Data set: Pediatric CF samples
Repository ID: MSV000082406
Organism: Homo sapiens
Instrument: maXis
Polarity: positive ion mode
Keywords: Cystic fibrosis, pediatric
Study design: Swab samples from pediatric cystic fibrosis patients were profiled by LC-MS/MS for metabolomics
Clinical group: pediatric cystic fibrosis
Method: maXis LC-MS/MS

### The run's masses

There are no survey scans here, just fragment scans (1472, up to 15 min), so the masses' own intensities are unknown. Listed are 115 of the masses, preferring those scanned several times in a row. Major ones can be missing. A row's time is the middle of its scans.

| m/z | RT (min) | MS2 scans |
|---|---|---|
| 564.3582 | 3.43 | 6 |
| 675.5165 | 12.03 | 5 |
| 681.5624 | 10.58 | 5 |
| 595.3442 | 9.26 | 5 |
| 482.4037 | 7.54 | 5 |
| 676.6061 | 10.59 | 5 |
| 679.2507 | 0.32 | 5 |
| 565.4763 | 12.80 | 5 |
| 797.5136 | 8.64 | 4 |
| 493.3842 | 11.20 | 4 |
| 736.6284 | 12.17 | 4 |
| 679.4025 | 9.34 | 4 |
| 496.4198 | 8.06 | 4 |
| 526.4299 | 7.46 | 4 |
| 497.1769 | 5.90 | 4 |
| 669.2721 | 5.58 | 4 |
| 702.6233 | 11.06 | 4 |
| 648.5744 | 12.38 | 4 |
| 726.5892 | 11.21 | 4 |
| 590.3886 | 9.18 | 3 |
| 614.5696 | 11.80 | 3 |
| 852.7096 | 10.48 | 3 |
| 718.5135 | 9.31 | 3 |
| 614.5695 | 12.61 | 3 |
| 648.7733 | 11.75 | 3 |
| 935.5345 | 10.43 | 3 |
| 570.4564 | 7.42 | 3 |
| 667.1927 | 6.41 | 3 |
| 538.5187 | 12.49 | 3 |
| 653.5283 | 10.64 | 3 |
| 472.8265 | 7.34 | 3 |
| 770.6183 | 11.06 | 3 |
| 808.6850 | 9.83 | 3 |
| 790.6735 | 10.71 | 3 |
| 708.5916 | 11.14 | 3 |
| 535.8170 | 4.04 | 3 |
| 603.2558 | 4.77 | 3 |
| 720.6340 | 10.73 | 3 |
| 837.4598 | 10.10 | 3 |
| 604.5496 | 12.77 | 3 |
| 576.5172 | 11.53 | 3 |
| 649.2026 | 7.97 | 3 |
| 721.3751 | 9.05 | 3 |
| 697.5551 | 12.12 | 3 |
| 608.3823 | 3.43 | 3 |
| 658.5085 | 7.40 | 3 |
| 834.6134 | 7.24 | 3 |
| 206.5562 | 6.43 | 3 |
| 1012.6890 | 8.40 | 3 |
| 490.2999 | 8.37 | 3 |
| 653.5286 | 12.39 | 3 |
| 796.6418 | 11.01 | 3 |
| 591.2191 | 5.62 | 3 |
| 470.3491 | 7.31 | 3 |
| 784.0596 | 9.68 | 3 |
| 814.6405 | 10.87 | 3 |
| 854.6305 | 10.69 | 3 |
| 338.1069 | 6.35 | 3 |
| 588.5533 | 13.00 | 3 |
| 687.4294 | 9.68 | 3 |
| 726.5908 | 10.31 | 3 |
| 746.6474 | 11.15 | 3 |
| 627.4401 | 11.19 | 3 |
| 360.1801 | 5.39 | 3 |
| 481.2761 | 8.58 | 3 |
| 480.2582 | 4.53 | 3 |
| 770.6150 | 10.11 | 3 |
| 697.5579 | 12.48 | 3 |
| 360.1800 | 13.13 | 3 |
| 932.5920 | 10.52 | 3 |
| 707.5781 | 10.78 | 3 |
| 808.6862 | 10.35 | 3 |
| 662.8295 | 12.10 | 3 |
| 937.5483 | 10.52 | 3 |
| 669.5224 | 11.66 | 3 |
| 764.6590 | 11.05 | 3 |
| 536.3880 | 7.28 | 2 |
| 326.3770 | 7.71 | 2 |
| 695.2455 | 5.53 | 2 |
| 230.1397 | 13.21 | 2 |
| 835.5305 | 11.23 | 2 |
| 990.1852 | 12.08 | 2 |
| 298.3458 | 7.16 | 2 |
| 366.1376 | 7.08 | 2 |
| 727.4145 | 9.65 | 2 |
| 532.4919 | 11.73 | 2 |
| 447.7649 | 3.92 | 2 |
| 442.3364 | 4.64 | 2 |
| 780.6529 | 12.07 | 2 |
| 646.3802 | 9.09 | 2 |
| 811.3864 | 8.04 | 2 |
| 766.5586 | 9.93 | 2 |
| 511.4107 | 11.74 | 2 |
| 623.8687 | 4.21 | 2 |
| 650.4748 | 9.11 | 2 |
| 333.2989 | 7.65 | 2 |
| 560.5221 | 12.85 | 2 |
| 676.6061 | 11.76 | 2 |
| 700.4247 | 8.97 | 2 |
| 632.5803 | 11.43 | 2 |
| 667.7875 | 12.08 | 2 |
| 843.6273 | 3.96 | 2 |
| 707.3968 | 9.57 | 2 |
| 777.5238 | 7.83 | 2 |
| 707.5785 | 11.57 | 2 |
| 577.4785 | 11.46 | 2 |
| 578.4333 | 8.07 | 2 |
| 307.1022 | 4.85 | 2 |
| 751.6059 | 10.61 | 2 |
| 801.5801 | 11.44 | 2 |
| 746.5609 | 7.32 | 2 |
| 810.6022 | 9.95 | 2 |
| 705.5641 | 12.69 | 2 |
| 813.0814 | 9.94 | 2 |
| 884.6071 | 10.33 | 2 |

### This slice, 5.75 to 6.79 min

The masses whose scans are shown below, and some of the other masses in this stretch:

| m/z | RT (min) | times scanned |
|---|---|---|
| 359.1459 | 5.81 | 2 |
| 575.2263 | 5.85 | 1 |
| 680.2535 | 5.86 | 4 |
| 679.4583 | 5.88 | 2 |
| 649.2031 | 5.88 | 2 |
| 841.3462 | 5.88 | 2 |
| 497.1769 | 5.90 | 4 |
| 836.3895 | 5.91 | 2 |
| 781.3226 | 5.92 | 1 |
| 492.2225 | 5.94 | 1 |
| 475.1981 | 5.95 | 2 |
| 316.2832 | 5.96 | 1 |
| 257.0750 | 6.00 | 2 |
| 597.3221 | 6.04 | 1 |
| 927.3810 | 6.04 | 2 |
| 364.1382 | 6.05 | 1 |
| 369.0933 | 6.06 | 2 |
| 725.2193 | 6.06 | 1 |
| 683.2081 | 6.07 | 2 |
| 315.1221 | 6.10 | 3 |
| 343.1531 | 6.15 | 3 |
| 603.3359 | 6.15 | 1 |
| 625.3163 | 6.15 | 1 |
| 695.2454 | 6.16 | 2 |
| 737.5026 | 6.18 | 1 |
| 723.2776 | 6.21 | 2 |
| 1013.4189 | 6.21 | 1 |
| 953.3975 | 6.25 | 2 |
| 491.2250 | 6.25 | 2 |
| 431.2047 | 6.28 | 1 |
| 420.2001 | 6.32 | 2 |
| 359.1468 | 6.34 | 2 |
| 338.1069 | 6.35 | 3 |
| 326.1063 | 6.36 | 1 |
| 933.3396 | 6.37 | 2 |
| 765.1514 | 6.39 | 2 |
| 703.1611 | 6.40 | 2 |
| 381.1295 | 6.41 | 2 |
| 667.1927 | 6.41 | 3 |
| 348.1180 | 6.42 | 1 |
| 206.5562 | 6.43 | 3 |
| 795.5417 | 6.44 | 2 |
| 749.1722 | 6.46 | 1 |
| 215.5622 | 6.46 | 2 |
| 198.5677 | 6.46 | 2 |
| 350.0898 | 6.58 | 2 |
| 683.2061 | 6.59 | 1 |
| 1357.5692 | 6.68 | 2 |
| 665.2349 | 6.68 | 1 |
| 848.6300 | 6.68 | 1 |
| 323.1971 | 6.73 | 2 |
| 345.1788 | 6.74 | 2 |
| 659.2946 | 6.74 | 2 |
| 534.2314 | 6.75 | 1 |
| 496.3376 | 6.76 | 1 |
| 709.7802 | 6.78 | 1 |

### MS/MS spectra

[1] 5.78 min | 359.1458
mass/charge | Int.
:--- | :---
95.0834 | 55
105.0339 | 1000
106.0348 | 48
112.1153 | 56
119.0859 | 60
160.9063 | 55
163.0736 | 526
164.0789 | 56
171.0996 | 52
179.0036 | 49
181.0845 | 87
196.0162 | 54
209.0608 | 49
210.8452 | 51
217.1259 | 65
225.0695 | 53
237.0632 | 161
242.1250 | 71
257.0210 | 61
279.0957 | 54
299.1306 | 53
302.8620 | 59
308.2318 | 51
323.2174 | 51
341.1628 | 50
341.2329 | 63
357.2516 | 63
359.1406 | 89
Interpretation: Assigned ions: 181.0845 C10H13O3+, 105.0339 C7H5O+. Ion formula probably C18H24NaO6+. (p = 0.57)

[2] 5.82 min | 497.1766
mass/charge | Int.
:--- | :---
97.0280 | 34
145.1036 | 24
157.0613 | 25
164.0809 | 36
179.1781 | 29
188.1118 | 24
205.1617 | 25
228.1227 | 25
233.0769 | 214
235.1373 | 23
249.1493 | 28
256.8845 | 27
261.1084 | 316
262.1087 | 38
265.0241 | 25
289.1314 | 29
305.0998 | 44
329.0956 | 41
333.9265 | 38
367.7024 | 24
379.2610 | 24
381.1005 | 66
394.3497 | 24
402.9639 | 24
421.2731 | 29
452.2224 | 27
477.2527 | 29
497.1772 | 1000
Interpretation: Assigned product ions: 261.1084 C13H18NaO4+, 233.0769 C11H14NaO4+, 97.0280 C5H5O2+. Ion formula probably C25H30NaO9+. (p = 0.81)

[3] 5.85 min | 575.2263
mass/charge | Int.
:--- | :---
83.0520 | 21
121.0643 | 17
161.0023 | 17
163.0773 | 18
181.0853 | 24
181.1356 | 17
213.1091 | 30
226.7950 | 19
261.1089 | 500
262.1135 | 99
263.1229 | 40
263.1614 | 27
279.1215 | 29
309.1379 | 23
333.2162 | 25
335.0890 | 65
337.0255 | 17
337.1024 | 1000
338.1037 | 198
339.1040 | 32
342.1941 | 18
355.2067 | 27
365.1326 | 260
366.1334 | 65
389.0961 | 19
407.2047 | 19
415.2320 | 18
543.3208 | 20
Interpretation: Fragments: 337.1024 C18H18NaO5+, 261.1089 C13H18NaO4+. Ion formula probably C31H36NaO9+. (p = 0.60)

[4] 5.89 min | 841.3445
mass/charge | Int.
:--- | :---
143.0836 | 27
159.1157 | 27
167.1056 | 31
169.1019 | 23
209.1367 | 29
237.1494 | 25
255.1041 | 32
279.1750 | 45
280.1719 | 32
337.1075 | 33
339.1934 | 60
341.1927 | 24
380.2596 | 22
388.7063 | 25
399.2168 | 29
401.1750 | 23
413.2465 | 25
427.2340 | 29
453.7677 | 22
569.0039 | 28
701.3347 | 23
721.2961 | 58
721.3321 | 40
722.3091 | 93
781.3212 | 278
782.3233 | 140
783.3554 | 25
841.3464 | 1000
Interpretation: Ion formula probably C38H58NaO19+. A better scan would help confirm this. (p = 0.82)

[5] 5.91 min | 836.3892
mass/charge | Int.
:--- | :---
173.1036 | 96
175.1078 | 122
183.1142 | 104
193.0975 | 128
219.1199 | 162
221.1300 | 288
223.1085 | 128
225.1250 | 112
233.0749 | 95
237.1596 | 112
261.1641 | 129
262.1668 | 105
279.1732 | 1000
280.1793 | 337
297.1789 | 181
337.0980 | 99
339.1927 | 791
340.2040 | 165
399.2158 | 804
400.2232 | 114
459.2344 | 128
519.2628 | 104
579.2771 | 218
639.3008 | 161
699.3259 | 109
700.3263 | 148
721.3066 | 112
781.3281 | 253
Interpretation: Ion formula probably C38H62NO19+. Another ion of the same compound would help confirm this. (p = 0.71)

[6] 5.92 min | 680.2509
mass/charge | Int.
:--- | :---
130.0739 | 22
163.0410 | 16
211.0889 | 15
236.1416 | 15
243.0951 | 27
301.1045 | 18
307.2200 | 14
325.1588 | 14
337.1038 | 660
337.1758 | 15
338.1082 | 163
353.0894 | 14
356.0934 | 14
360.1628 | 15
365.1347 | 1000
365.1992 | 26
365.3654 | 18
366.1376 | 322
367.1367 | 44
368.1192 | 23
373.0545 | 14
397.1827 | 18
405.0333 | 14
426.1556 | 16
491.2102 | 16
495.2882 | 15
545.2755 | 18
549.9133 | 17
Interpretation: Tentative formulas, best first: C30H43NNaO15+, score 0.14.

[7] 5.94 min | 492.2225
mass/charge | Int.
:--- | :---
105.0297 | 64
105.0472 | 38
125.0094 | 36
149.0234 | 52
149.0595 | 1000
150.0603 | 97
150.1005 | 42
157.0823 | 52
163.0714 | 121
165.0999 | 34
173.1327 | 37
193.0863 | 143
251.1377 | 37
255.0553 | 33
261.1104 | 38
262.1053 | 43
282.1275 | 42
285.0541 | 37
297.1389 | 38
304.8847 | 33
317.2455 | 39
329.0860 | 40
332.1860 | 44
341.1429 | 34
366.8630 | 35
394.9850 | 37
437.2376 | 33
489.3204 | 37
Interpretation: C25H34NO9+; most likely C25H30O9 as [M+NH4]+. No structure assigned. A better scan would help confirm this. (p = 0.86)

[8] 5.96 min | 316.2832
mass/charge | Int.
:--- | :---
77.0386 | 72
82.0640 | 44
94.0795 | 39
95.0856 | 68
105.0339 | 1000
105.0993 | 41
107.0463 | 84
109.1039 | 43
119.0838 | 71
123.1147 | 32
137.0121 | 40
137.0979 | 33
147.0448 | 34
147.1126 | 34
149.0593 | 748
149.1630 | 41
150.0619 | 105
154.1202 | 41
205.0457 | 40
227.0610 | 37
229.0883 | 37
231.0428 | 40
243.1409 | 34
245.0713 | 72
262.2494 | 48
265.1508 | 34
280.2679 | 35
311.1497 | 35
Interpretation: Fragments: 95.0856 C7H11+, 82.0640 C5H8N+, 77.0386 C6H5+. Ion formula probably C18H38NO3+.

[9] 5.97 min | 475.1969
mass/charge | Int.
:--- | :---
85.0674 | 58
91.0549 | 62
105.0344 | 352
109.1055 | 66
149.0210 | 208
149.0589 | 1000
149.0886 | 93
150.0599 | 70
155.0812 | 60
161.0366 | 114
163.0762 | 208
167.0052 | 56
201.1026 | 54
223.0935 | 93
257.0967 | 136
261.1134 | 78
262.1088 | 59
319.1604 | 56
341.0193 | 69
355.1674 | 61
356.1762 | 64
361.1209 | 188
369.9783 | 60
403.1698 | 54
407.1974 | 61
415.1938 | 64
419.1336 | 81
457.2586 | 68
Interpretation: Ion formula probably C26H27N4O5+. A better scan would help confirm this. (p = 0.80)

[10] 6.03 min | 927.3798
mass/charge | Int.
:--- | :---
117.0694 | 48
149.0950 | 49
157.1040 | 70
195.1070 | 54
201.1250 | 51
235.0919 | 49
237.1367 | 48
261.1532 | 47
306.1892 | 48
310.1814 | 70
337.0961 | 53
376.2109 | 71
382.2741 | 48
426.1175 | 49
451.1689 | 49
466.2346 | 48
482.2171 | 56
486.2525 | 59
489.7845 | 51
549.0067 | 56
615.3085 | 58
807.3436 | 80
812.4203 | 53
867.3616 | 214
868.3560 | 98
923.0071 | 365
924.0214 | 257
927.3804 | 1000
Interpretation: Losses from the precursor: C2H4O2 to 867.3616. By mass alone: 117.0694 C9H9+.

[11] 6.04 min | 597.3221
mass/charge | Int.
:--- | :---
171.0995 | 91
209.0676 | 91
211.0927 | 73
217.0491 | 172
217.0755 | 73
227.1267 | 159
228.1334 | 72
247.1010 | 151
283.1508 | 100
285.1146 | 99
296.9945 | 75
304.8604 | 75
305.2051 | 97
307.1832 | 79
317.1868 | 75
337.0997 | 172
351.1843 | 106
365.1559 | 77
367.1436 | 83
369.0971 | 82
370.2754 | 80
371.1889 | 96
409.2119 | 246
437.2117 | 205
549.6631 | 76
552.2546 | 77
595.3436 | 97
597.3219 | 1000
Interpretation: Composition C29H50NaO11+; not identified further. A better scan would help confirm this.

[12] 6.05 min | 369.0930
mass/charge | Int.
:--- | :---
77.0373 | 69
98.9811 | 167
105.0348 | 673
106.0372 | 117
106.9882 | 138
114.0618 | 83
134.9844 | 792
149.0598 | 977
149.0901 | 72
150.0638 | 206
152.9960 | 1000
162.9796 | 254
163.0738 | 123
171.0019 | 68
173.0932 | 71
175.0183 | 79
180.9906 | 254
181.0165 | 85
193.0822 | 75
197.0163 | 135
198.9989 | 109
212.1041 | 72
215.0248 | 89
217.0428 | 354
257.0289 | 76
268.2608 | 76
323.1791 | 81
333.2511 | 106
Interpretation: Ion formula probably C18H18NaO7+. A better scan would help confirm this.

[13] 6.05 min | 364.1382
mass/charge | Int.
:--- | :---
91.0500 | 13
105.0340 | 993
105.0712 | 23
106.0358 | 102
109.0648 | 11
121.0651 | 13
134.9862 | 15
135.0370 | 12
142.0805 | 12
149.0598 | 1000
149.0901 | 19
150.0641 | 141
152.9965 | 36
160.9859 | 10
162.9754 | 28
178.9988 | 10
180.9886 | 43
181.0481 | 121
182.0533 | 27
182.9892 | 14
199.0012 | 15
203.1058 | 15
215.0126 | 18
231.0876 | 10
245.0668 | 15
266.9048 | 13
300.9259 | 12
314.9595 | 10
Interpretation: C18H22NO7+; most likely C18H18O7 as [M+NH4]+. No structure assigned. (p = 0.97)

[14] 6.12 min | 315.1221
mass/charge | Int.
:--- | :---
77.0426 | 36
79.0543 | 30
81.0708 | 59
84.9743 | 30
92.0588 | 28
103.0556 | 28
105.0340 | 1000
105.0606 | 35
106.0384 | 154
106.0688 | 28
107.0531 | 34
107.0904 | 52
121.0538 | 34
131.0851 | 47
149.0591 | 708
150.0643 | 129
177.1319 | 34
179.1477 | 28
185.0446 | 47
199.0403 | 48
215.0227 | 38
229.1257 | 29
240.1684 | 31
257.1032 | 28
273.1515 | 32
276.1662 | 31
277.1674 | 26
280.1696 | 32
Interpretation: Assigned ions: 185.0446 C8H9O5+, 149.0591 C9H9O2+, 105.0340 C7H5O+. [M+H]+ of C18H18O5; best candidate, uncertain: Diethylene glycol dibenzoate, O=C(OCCOCCOC(=O)c1ccccc1)c1ccccc1. (p = 0.64). Likely class: Benzene and substituted derivatives.
Possible structures for C18H18O5 [M+H]+ (probability): Diethylene glycol dibenzoate, O=C(OCCOCCOC(=O)c1ccccc1)c1ccccc1: 0.64; something else: 0.36

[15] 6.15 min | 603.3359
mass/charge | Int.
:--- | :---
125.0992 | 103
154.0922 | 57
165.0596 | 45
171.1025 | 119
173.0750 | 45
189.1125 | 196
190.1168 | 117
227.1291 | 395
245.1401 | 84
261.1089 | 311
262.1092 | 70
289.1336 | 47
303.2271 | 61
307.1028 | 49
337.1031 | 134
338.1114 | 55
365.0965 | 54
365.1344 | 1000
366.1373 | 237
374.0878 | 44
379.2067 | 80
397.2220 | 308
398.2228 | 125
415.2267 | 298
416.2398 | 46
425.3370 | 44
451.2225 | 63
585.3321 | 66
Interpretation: Composition C30H51O12+; not identified further. A better scan would help confirm this. Much of the strong signal is not assigned to this ion.

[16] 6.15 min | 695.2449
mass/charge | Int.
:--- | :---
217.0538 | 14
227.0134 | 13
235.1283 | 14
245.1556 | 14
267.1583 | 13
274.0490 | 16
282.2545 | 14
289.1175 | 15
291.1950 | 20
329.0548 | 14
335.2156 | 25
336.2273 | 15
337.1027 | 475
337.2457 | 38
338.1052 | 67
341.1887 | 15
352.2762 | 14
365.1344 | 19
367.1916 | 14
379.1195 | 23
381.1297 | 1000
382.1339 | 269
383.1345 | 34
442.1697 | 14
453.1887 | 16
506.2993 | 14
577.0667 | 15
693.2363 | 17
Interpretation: Tentative formulas, best first: C28H43N2O18+, score 0.13.

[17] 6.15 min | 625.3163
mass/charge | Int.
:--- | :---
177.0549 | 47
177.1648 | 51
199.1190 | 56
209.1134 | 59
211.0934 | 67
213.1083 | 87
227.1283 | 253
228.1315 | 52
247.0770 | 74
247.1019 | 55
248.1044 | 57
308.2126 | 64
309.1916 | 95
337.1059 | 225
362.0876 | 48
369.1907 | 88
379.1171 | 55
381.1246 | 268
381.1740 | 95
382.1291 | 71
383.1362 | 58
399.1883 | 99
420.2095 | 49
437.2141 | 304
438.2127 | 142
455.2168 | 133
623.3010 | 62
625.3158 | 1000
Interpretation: Ion formula probably C30H50NaO12+. A better scan would help confirm this.

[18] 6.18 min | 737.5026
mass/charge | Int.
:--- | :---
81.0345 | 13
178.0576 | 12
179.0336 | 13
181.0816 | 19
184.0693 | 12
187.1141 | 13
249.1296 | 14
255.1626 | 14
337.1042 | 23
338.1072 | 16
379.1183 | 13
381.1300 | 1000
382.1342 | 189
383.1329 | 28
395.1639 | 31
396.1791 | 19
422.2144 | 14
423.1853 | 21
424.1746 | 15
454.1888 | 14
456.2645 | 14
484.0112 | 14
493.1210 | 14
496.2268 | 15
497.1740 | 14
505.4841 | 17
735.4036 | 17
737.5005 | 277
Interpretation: Ion formula probably C36H74NaO13+. Another ion of the same compound would help confirm this.

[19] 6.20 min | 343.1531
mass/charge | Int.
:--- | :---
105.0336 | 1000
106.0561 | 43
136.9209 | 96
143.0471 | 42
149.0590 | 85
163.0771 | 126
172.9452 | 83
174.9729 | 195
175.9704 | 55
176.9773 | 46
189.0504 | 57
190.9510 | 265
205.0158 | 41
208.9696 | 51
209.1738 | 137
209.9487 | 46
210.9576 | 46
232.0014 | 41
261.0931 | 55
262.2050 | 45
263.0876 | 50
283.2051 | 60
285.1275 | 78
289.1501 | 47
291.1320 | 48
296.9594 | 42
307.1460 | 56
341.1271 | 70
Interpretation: Assigned ions: 149.0590 C9H9O2+, 105.0336 C7H5O+. C20H23O5+; most likely C20H22O5 as [M+H]+. No structure assigned. (p = 0.80).
Possible structures for C20H22O5 [M+H]+ (probability): Di(propylene glycol) dibenzoate, CC(COCC(C)OC(=O)c1ccccc1)OC(=O)c1ccccc1: 0.21; 2-(2-benzoyloxypropoxy)propyl benzoate, CC(COC(=O)c1ccccc1)OCC(C)OC(=O)c1ccccc1: 0.08; 3-(2-benzoyloxypropoxy)propyl benzoate, CC(COCCCOC(=O)c1ccccc1)OC(=O)c1ccccc1: 0.04; something else: 0.67

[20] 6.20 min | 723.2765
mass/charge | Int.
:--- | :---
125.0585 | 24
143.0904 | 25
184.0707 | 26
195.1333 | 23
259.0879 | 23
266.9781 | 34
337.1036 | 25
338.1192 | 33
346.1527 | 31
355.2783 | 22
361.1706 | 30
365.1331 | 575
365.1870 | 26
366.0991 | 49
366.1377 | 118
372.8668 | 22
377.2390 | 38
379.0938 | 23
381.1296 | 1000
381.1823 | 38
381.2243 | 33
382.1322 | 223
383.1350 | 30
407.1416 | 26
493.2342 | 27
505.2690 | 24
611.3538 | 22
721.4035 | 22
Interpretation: Ion formula probably C40H44NaO11+. (p = 0.54)

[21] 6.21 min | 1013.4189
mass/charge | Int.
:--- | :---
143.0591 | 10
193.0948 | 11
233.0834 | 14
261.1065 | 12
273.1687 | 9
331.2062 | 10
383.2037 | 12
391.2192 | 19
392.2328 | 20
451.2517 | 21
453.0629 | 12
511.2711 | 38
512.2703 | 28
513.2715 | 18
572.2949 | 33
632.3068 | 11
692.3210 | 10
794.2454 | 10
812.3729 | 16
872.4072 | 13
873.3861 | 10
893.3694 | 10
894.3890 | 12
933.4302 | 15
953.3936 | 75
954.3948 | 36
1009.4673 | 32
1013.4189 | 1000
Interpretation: Ion formula probably C46H70NaO23+. A better scan would help confirm this. (p = 0.69)

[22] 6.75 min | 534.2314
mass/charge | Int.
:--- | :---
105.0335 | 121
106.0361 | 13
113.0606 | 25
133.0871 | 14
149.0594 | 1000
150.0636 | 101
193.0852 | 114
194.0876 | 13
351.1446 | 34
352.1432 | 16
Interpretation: Fragments: 149.0594 C9H9O2+, 105.0335 C7H5O+. C27H36NO10+; most likely C27H32O10 as [M+NH4]+. No structure assigned. (p = 0.96).
Possible structures for C27H32O10 [M+NH4]+ (probability): O=C(CCCC(=O)OCCOCCOC(=O)c1ccccc1)OCCOCCOC(=O)c1ccccc1 (in silico): 0.20; something else: 0.80

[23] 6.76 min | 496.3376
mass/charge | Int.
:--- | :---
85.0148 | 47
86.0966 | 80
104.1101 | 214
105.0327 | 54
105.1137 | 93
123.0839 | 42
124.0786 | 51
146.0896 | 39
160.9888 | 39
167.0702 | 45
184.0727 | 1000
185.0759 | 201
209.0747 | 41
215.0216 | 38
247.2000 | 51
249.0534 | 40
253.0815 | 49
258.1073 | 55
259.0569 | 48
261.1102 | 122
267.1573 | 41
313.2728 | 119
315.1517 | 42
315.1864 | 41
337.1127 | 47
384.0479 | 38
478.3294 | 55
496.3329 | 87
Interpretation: Peaks explained: 478.3294 C24H49NO6P+, 313.2728 C19H37O3+, 184.0727 C5H15NO4P+, 86.0966 C5H12N+. Composition C24H51NO7P+; not identified further. (p = 1.00)

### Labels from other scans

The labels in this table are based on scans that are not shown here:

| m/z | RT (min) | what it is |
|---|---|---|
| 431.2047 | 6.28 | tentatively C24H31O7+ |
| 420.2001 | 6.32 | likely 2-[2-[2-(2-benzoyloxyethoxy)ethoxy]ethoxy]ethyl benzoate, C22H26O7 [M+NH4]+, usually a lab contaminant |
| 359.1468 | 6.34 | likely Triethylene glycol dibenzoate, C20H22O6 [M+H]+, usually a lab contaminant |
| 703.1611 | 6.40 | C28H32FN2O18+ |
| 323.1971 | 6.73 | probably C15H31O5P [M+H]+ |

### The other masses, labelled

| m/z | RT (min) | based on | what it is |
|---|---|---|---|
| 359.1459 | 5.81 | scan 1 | tentatively C18H24NaO6+ |
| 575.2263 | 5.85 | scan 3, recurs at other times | tentatively C31H36NaO9+ (perhaps background, or a peak's tail) |
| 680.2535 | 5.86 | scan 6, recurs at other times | unlabelled (perhaps background, or a peak's tail) |
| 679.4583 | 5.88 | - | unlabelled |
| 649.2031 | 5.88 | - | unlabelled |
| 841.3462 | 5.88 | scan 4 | tentatively C38H58NaO19+ |
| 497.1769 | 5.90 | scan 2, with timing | probably [M+Na]+ of the molecule that gives 492.2225 (C25H30O9) |
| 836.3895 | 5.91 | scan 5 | tentatively C38H62NO19+ |
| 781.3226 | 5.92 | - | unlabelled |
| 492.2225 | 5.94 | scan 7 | probably C25H30O9 [M+NH4]+ |
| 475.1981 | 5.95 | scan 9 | tentatively C26H27N4O5+ |
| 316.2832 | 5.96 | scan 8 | tentatively C18H38NO3+ |
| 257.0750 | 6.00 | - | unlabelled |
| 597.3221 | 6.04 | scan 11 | probably C29H50NaO11+ |
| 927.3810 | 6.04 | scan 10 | unlabelled |
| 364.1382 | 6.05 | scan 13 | probably C18H18O7 [M+NH4]+ |
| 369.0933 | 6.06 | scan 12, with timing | probably [M+Na]+ of the molecule that gives 364.1382 (C18H18O7) |
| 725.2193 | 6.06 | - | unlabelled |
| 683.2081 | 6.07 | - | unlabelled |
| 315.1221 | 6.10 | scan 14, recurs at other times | tentatively Diethylene glycol dibenzoate, C18H18O5 [M+H]+, usually a lab contaminant (perhaps background, or a peak's tail) |
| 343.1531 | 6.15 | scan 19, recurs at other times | probably C20H22O5 [M+H]+ (perhaps background, or a peak's tail) |
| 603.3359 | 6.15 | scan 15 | probably C30H51O12+ (the spectrum may be mixed) |
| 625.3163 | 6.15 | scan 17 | tentatively C30H50NaO12+ |
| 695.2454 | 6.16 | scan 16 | unlabelled |
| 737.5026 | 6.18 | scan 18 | tentatively C36H74NaO13+ |
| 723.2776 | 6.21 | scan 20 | tentatively C40H44NaO11+ |
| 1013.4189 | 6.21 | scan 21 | tentatively C46H70NaO23+ |
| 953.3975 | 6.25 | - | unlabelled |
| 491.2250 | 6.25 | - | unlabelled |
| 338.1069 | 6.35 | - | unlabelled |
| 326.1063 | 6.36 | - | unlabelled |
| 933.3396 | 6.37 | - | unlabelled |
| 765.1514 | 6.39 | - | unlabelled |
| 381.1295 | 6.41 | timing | probably [M+Na]+ of the molecule that gives 359.1468 (likely Triethylene glycol dibenzoate), usually a lab contaminant |
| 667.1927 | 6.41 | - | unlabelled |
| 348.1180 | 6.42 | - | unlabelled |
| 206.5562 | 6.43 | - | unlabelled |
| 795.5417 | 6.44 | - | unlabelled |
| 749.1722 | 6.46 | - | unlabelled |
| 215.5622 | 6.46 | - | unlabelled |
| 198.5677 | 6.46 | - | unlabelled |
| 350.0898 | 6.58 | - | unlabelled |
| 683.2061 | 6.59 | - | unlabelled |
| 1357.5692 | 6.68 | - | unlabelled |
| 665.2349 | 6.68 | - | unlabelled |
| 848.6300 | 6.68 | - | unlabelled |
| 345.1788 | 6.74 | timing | probably [M+Na]+ of the molecule that gives 323.1971 (C15H31O5P) |
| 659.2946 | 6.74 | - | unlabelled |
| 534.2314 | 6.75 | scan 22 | probably C27H32O10 [M+NH4]+ |
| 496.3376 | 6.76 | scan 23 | C24H51NO7P+ |
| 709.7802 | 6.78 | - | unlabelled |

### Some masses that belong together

- At 5.94 min, 2 masses probably come from one molecule, C25H30O9: 492.2225 [M+NH4]+ and 497.1769 [M+Na]+.
- At 6.05 min, 2 masses probably come from one molecule, C18H18O7: 364.1382 [M+NH4]+ and 369.0933 [M+Na]+.
- At 6.34 min, 2 masses probably come from one molecule, likely Triethylene glycol dibenzoate (C20H22O6), usually a lab contaminant: 359.1468 [M+H]+ and 381.1295 [M+Na]+.
- At 6.73 min, 2 masses probably come from one molecule, C15H31O5P: 323.1971 [M+H]+ and 345.1788 [M+Na]+.